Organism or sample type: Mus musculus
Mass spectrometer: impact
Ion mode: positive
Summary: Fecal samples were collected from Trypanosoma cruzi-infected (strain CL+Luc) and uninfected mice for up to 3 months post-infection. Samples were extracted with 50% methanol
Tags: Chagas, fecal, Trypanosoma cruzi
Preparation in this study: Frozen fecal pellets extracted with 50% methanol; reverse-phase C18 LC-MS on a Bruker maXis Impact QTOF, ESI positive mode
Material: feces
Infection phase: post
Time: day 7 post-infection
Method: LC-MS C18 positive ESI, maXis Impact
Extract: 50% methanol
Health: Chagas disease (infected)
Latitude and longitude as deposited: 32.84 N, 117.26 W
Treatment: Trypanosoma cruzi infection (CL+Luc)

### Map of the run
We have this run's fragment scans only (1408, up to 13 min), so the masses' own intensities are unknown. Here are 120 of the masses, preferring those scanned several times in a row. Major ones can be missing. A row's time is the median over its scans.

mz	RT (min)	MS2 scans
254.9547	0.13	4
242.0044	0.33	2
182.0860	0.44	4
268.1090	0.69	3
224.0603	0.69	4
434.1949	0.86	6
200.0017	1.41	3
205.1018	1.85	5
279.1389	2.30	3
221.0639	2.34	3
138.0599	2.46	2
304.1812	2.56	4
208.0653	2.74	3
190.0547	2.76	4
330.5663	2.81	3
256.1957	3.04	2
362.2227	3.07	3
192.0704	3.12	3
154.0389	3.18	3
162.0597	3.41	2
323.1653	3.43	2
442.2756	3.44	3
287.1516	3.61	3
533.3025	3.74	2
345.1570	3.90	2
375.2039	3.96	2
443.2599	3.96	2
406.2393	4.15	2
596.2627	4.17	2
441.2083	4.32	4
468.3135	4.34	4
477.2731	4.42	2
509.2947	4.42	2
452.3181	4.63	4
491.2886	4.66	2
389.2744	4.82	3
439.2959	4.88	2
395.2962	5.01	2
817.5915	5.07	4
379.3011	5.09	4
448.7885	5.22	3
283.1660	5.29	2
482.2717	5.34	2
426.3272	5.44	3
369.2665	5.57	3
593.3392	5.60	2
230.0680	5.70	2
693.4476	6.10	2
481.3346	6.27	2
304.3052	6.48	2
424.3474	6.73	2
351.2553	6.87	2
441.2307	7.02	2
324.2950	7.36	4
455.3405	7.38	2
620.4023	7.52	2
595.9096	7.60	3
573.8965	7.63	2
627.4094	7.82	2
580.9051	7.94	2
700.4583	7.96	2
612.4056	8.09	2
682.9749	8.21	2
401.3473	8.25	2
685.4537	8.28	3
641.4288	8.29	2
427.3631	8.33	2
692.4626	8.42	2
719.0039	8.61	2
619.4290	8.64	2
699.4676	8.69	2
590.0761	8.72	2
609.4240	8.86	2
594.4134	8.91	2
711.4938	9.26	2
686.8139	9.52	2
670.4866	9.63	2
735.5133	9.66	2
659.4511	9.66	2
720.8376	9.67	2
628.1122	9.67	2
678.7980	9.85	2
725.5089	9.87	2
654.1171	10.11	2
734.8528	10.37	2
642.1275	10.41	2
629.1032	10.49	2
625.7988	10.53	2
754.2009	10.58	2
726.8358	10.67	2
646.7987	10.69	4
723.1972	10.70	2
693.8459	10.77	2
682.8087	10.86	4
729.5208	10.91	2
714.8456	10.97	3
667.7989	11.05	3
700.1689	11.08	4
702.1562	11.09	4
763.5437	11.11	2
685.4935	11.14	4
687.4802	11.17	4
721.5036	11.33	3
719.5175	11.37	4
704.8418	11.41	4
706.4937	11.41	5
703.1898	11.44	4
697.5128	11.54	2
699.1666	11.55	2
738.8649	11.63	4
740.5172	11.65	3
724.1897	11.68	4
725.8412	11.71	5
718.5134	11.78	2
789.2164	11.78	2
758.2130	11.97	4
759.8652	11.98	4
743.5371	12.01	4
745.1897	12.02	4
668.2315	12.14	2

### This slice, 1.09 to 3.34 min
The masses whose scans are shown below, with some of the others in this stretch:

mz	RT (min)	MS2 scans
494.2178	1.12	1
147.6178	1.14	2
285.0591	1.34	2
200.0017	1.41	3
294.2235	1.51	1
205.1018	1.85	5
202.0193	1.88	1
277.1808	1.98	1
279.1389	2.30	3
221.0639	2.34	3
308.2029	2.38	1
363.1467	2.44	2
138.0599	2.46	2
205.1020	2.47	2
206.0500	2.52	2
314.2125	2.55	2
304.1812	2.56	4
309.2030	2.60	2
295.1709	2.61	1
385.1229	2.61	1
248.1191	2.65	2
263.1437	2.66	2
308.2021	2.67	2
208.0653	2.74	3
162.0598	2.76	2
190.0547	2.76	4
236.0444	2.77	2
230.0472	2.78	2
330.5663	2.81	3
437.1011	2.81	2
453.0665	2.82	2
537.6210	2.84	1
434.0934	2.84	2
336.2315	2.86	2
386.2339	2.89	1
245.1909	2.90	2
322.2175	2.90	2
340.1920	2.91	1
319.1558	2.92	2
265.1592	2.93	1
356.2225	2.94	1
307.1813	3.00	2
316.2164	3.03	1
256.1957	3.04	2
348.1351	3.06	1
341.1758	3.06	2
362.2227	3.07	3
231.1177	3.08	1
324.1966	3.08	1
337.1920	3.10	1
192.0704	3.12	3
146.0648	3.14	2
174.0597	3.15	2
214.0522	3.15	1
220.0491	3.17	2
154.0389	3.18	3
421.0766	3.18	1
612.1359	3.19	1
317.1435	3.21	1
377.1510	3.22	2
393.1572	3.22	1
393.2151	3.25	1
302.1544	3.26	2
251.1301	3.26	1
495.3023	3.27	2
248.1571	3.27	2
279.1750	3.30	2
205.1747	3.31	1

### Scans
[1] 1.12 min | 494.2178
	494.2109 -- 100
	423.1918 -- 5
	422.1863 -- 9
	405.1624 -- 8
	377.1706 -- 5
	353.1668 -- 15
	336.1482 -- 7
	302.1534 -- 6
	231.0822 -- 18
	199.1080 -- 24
No confident formula. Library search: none.

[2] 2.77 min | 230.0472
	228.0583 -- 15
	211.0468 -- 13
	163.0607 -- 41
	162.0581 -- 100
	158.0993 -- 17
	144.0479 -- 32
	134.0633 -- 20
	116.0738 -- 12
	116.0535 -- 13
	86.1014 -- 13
C7H13NNaO4S+; most likely C7H13NO4S as [M+Na]+. No structure assigned. Class: Carboxylic acids and derivatives. Another ion of the same compound would help confirm this.
Fragment ions:
  162.0581 = C6H12NO2S+ loss of CHNaO2
  144.0479 = C6H10NOS+ loss of CH3NaO3
  134.0633 = C5H12NOS+ loss of C2HNaO3
  116.0535 = C5H10NS+

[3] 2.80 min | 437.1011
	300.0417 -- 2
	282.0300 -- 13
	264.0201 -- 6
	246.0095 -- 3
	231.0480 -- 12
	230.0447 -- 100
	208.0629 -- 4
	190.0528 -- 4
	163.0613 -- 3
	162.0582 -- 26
Tentative composition C20H18N2NaO8+.
Fragment ions:
  208.0629 = C10H10NO4+

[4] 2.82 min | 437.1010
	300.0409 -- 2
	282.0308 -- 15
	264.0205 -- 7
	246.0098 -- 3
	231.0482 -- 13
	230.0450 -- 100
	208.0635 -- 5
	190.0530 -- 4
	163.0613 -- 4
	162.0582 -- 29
Tentative composition C20H18N2NaO8+.
Fragment ions:
  208.0635 = C10H10NO4+

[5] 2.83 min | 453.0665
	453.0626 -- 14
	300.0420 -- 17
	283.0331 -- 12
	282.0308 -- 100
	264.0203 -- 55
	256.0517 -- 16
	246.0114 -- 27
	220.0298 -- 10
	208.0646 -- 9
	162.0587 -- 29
Candidate ion formulas, none certain: C13H18N4O12P+ 0.23; C15H21N2O10S2+ 0.18. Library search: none.

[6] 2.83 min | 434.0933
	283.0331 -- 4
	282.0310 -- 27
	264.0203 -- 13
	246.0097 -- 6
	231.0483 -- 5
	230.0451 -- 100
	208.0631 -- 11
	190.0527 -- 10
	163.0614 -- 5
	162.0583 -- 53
Candidate ion formulas, none certain: C20H20NO8S+ 0.27. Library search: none.

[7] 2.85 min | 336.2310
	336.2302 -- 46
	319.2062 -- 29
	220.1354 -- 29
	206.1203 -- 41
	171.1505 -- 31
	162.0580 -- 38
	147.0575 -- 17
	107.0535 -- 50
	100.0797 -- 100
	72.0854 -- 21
Tentative composition C18H30N3O3+. A better scan would help confirm this. Much of the strong signal is not assigned to this ion.

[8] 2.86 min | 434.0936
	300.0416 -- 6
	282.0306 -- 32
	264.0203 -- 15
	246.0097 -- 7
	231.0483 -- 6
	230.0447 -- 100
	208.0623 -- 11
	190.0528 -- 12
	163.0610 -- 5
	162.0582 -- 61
Candidate ion formulas, none certain: C20H20NO8S+ 0.20. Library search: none.

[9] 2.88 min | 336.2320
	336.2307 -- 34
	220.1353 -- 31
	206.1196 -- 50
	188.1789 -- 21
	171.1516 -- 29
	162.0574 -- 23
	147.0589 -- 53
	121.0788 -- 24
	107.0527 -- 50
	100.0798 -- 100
Tentative composition C18H30N3O3+. A better scan would help confirm this. Much of the strong signal is not assigned to this ion.

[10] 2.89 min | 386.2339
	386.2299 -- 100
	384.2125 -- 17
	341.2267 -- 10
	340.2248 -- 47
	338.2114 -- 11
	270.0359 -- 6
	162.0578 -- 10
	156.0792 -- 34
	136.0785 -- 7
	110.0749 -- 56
Tentative composition C18H32N3O6+. A better scan would help confirm this.

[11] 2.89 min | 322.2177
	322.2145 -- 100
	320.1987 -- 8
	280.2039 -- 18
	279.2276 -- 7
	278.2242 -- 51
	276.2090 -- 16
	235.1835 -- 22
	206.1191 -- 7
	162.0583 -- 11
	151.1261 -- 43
Candidate ion formulas, none certain: C15H33NO4P+ 0.23. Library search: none.

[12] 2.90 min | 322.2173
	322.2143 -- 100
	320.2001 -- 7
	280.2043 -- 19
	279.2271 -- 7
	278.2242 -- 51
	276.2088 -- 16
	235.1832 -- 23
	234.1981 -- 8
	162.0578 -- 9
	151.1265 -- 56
Candidate ion formulas, none certain: C15H33NO4P+ 0.09. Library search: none.

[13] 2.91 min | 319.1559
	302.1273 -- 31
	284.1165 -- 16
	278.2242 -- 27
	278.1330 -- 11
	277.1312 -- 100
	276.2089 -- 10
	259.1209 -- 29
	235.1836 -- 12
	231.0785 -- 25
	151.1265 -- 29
Tentative composition C14H19N6O3+. A better scan would help confirm this.
Fragment ions:
  302.1273 = C14H16N5O3+ loss of NH3
  284.1165 = C14H14N5O2+ loss of H2O + NH3
  277.1312 = C13H17N4O3+ loss of CH2N2
  259.1209 = C13H15N4O2+ loss of CH4N2O
  231.0785 = C12H11N2O3+ loss of C2H8N4

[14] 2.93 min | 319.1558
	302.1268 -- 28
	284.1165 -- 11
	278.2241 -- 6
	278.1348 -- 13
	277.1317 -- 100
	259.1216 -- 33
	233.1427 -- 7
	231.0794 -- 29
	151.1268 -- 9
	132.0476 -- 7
Tentative composition C14H19N6O3+. A better scan would help confirm this.
Fragment ions:
  302.1268 = C14H16N5O3+ loss of NH3
  284.1165 = C14H14N5O2+ loss of H2O + NH3
  277.1317 = C13H17N4O3+ loss of CH2N2
  259.1216 = C13H15N4O2+ loss of CH4N2O
  233.1427 = C12H17N4O+ loss of C2H2N2O2
  231.0794 = C12H11N2O3+ loss of C2H8N4

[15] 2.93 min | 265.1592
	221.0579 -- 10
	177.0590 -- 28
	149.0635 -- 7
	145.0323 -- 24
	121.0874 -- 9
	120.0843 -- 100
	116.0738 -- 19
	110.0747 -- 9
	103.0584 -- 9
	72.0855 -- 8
Candidate ion formulas, none certain: C11H25N2O3S+ 0.09. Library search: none.

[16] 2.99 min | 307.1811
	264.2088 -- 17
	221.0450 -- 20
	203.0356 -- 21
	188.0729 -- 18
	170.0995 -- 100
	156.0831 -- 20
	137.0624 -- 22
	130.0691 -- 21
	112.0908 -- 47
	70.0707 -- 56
Tentative composition C20H23N2O+. The call may need more than this one scan. Much of the strong signal is not assigned to this ion.

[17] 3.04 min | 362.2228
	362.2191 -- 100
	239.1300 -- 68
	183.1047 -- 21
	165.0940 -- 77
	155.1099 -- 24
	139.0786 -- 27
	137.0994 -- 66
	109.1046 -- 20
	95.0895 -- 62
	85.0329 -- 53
Tentative composition C17H32NO7+. Much of the strong signal is not assigned to this ion.

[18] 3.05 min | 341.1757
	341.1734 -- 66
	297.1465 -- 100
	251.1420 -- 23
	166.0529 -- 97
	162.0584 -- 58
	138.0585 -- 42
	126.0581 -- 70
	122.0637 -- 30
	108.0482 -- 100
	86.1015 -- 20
Likely metal adduct ion.

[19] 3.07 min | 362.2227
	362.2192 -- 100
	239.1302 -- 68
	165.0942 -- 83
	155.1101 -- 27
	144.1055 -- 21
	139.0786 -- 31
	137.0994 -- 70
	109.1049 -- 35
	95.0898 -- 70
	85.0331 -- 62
Tentative composition C17H32NO7+. Much of the strong signal is not assigned to this ion.

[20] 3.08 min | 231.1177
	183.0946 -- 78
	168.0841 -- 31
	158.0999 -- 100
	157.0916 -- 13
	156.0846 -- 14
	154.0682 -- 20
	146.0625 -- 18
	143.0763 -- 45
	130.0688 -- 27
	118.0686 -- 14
Mass differences fit C2H5NO2 to 156.0846. Candidate ion formulas, none certain: C10H19N2O2S+ 0.59. If C10H19N2O2S+: peaks explained: 183.0946 C9H15N2S+, 168.0841 C9H14NS+, 158.0999 C8H16NS+, 156.0846 C8H14NS+, 154.0682 C8H12NS+, 130.0688 C6H12NS+, 118.0686 C5H12NS+. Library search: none.

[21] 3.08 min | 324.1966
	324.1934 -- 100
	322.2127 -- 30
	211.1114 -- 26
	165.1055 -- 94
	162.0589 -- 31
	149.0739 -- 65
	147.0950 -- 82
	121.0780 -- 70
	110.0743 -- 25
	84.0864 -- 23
Candidate ion formulas, none certain: C13H30N3O4S+ 0.10. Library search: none.

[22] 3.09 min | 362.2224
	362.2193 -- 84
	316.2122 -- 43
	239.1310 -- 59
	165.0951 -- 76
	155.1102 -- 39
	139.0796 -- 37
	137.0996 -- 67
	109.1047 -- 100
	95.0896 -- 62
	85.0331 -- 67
Tentative composition C17H32NO7+. A better scan would help confirm this. Much of the strong signal is not assigned to this ion.

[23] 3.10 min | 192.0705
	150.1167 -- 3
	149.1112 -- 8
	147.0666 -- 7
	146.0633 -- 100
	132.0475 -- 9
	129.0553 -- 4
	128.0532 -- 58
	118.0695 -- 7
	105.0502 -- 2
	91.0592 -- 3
[M+H]+ of C7H13NO3S; best candidate, uncertain: N-acetyl-dl-methionine, CSCCC(NC(C)=O)C(=O)O. Class: Carboxylic acids and derivatives.
Fragment ions:
  146.0633 = C6H12NOS+ loss of CH2O2
  132.0475 = C5H10NOS+ loss of C2H4O2
  128.0532 = C6H10NS+ loss of CH2O2 + H2O
  118.0695 = C5H12NS+ loss of C2H2O3
Candidates for C7H13NO3S [M+H]+, with the chance of each:
  N-acetyl-dl-methionine, CSCCC(NC(C)=O)C(=O)O (52%)
  CC(=O)CNC(CCS)C(=O)O (5%)
  none of these (43%)

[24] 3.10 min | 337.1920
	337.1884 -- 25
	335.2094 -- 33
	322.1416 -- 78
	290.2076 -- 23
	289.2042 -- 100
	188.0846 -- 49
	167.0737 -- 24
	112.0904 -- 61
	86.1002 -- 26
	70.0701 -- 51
Reads as calcium adduct ion (CaC18H33OS+).

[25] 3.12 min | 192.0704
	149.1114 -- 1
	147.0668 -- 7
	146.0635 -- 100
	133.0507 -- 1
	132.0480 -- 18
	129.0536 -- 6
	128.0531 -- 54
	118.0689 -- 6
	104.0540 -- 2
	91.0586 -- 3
[M+H]+ of C7H13NO3S; best candidate, uncertain: N-acetyl-dl-methionine, CSCCC(NC(C)=O)C(=O)O. Class: Carboxylic acids and derivatives.
Fragment ions:
  146.0635 = C6H12NOS+ loss of CH2O2
  132.0480 = C5H10NOS+ loss of C2H4O2
  128.0531 = C6H10NS+ loss of CH2O2 + H2O
  118.0689 = C5H12NS+ loss of C2H2O3
Candidates for C7H13NO3S [M+H]+, with the chance of each:
  N-acetyl-dl-methionine, CSCCC(NC(C)=O)C(=O)O (52%)
  CC(=O)CNC(CCS)C(=O)O (5%)
  none of these (43%)

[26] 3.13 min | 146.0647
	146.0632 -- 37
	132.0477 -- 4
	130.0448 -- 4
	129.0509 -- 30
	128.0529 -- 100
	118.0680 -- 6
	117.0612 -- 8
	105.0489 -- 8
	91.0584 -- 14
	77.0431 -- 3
C6H12NOS+; most likely C6H11NOS as [M+H]+. No structure assigned. A better scan would help confirm this.
Fragment ions:
  146.0632 = C6H12NOS+ (precursor)
  132.0477 = C5H10NOS+ loss of CH2
  128.0529 = C6H10NS+ loss of H2O
  118.0680 = C5H12NS+ loss of CO
  91.0584 = C4H11S+ loss of C2HNO

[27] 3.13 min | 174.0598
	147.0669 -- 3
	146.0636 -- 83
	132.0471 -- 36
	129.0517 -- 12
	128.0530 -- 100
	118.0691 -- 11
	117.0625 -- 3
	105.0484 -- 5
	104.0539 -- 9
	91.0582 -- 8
Comes out with scan 23, and together they fit one molecule, C7H13NO3S, as [M+H]+ there and [M+H-H2O]+ here. Without that clue: Candidate ion formulas, none certain: C7H12NO2S+ 0.89. If right, neutral C7H11NO2S, [M+H]+. If C7H12NO2S+: peaks explained: 146.0636 C6H12NOS+, 132.0471 C5H10NOS+, 128.0530 C6H10NS+, 118.0691 C5H12NS+, 104.0539 C4H10NS+, 91.0582 C4H11S+. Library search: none.

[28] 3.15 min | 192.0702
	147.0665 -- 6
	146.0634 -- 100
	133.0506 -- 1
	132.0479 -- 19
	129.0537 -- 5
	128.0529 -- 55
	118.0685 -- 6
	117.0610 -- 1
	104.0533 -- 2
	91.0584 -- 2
[M+H]+ of C7H13NO3S; best candidate, uncertain: N-acetyl-dl-methionine, CSCCC(NC(C)=O)C(=O)O. Class: Carboxylic acids and derivatives.
Fragment ions:
  146.0634 = C6H12NOS+ loss of CH2O2
  132.0479 = C5H10NOS+ loss of C2H4O2
  128.0529 = C6H10NS+ loss of CH2O2 + H2O
  118.0685 = C5H12NS+ loss of C2H2O3
Candidates for C7H13NO3S [M+H]+, with the chance of each:
  N-acetyl-dl-methionine, CSCCC(NC(C)=O)C(=O)O (52%)
  CC(=O)CNC(CCS)C(=O)O (5%)
  none of these (43%)

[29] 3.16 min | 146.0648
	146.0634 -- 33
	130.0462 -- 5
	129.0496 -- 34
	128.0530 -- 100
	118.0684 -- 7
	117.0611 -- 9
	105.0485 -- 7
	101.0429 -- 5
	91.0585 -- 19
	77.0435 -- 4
C6H12NOS+; most likely C6H11NOS as [M+H]+. No structure assigned. A better scan would help confirm this.
Fragment ions:
  146.0634 = C6H12NOS+ (precursor)
  128.0530 = C6H10NS+ loss of H2O
  118.0684 = C5H12NS+ loss of CO
  101.0429 = C5H9S+ loss of CH3NO
  91.0585 = C4H11S+ loss of C2HNO

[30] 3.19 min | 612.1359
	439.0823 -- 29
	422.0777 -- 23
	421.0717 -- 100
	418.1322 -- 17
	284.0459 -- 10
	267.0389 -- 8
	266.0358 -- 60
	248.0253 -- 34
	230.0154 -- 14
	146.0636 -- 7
Candidate ion formulas, none certain: C29H26NO14+ 0.27. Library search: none.

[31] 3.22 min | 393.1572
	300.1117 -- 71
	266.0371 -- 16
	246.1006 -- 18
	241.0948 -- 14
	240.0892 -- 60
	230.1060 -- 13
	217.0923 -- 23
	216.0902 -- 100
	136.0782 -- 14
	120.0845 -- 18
[M+H]+ of C16H20N6O6; best candidate, uncertain: COC(=O)NC(C(=O)OC)C(O)Cc1c(C)nc2n(C)c3nc[nH]c3c(=O)n12.
Fragment ions:
  300.1117 = C14H14N5O3+ loss of C2H7NO3
  230.1060 = C11H12N5O+
  216.0902 = C10H10N5O+
Candidates for C16H20N6O6 [M+H]+, with the chance of each:
  COC(=O)NC(C(=O)OC)C(O)Cc1c(C)nc2n(C)c3nc[nH]c3c(=O)n12 (60%)
  COC(=O)NC(CC(O)c1c(C)nc2n(C)c3nc[nH]c3c(=O)n12)C(=O)OC (in silico) (3%)
  none of these (37%)

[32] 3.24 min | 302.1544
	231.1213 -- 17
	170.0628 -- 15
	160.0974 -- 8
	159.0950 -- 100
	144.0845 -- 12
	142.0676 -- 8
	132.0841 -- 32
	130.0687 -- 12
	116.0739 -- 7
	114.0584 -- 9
Tentative composition C16H20N3O3+. A better scan would help confirm this. Much of the strong signal is not assigned to this ion.

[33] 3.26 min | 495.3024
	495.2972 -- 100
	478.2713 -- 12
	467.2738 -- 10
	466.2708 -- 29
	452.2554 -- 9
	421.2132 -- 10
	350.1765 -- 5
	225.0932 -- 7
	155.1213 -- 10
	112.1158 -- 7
C28H39N4O4+; most likely C28H38N4O4 as [M+H]+. No structure assigned. A better scan would help confirm this.
Fragment ions:
  495.2972 = C28H39N4O4+ (precursor)
  478.2713 = C28H36N3O4+ loss of NH3
  466.2708 = C27H36N3O4+ loss of CH3N
  452.2554 = C26H34N3O4+ loss of C2H5N
  421.2132 = C25H29N2O4+ loss of C3H10N2
  350.1765 = C22H24NO3+
  225.0932 = C15H13O2+
Candidates for C28H38N4O4 [M+H]+, with the chance of each:
  O=C1CC2NCCCNCCCCN(CCCN1)C(=O)CCc1ccc(O)c(c1)Oc1ccc2cc1 (in silico) (11%)
  none of these (89%)

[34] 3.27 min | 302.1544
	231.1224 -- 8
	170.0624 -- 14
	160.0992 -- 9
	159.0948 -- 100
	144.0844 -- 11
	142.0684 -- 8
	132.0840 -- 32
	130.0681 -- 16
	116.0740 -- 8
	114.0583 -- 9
Tentative composition C16H20N3O3+. A better scan would help confirm this. Much of the strong signal is not assigned to this ion.

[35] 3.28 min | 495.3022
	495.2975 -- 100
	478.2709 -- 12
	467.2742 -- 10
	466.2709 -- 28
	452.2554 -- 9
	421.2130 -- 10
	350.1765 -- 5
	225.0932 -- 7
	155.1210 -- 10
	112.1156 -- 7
C28H39N4O4+; most likely C28H38N4O4 as [M+H]+. No structure assigned. Class: Macrolactams.
Fragment ions:
  495.2975 = C28H39N4O4+ (precursor)
  478.2709 = C28H36N3O4+ loss of NH3
  466.2709 = C27H36N3O4+ loss of CH3N
  452.2554 = C26H34N3O4+ loss of C2H5N
  421.2130 = C25H29N2O4+ loss of C3H10N2
  350.1765 = C22H24NO3+
  225.0932 = C15H13O2+
Candidates for C28H38N4O4 [M+H]+, with the chance of each:
  O=C1CC2NCCCNCCCCN(CCCN1)C(=O)CCc1ccc(O)c(c1)Oc1ccc2cc1 (in silico) (17%)
  none of these (83%)

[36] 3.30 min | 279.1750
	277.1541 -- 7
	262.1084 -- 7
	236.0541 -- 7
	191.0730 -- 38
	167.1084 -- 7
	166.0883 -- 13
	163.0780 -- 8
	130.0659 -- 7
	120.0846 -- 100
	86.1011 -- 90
Tentative composition C20H23O+. May be an in-source fragment. Much of the strong signal is not assigned to this ion.

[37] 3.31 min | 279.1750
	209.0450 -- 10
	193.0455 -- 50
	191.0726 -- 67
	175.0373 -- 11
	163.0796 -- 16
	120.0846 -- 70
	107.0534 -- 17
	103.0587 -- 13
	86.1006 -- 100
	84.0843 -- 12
Tentative composition C20H23O+. May be an in-source fragment. Much of the strong signal is not assigned to this ion.

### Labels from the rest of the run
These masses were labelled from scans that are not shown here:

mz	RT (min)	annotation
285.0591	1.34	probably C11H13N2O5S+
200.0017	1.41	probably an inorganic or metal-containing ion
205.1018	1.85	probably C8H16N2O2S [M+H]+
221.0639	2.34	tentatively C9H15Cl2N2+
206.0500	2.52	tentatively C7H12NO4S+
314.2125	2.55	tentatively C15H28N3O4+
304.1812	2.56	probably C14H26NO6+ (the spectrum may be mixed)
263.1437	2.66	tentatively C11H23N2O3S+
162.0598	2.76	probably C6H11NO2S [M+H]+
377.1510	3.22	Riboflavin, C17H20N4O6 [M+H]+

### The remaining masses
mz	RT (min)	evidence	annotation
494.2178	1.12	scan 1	no label
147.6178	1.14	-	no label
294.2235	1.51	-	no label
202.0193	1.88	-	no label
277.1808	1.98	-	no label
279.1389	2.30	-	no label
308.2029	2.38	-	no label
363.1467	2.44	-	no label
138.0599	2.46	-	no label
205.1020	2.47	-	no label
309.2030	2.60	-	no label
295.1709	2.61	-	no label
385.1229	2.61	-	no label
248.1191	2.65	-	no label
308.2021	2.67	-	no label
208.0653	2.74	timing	probably [M+H]+ of the molecule that gives 230.0472 (C7H13NO4S)
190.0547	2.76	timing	probably [M+H-H2O]+ of the molecule that gives 230.0472 (C7H13NO4S)
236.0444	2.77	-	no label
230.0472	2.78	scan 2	probably C7H13NO4S [M+Na]+
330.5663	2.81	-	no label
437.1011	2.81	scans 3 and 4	tentatively C20H18N2NaO8+
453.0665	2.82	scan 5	no label
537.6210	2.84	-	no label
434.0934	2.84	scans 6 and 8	no label
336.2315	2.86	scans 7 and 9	tentatively C18H30N3O3+ (the spectrum may be mixed)
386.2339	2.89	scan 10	tentatively C18H32N3O6+
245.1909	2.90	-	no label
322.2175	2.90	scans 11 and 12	no label
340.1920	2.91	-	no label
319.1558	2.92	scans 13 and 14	tentatively C14H19N6O3+
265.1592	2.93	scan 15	no label
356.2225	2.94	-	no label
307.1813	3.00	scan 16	tentatively C20H23N2O+ (the spectrum may be mixed)
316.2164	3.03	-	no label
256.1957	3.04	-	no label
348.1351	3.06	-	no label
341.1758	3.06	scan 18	probably a metal adduct ion
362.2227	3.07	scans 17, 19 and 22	tentatively C17H32NO7+ (the spectrum may be mixed)
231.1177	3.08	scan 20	no label
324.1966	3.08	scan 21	no label
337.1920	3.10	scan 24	probably a calcium adduct ion
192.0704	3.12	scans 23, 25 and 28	tentatively N-acetyl-dl-methionine, C7H13NO3S [M+H]+
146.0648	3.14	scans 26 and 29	probably C6H11NOS [M+H]+
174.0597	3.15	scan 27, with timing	probably [M+H-H2O]+ of the molecule that gives 192.0704 (tentatively N-acetyl-dl-methionine)
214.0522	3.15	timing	probably [M+Na]+ of the molecule that gives 192.0704 (tentatively N-acetyl-dl-methionine)
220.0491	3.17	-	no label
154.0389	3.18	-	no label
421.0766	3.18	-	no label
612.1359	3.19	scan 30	no label
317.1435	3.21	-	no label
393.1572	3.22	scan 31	tentatively COC(=O)NC(C(=O)OC)C(O)Cc1c(C)nc2n(C)c3nc[nH]c3c(=O)n12, C16H20N6O6 [M+H]+
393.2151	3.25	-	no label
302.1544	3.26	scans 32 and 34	tentatively C16H20N3O3+ (the spectrum may be mixed)
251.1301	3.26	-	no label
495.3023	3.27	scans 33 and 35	probably C28H38N4O4 [M+H]+
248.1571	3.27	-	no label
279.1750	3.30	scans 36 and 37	tentatively C20H23O+ (the spectrum may be mixed)
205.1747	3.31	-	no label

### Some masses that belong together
- At 2.78 min, 3 masses probably come from one molecule, C7H13NO4S: 230.0472 [M+Na]+, 208.0653 [M+H]+ and 190.0547 [M+H-H2O]+.
- At 3.12 min, 3 masses probably come from one molecule, tentatively N-acetyl-dl-methionine (C7H13NO3S): 192.0704 [M+H]+, 214.0522 [M+Na]+ and 174.0597 [M+H-H2O]+.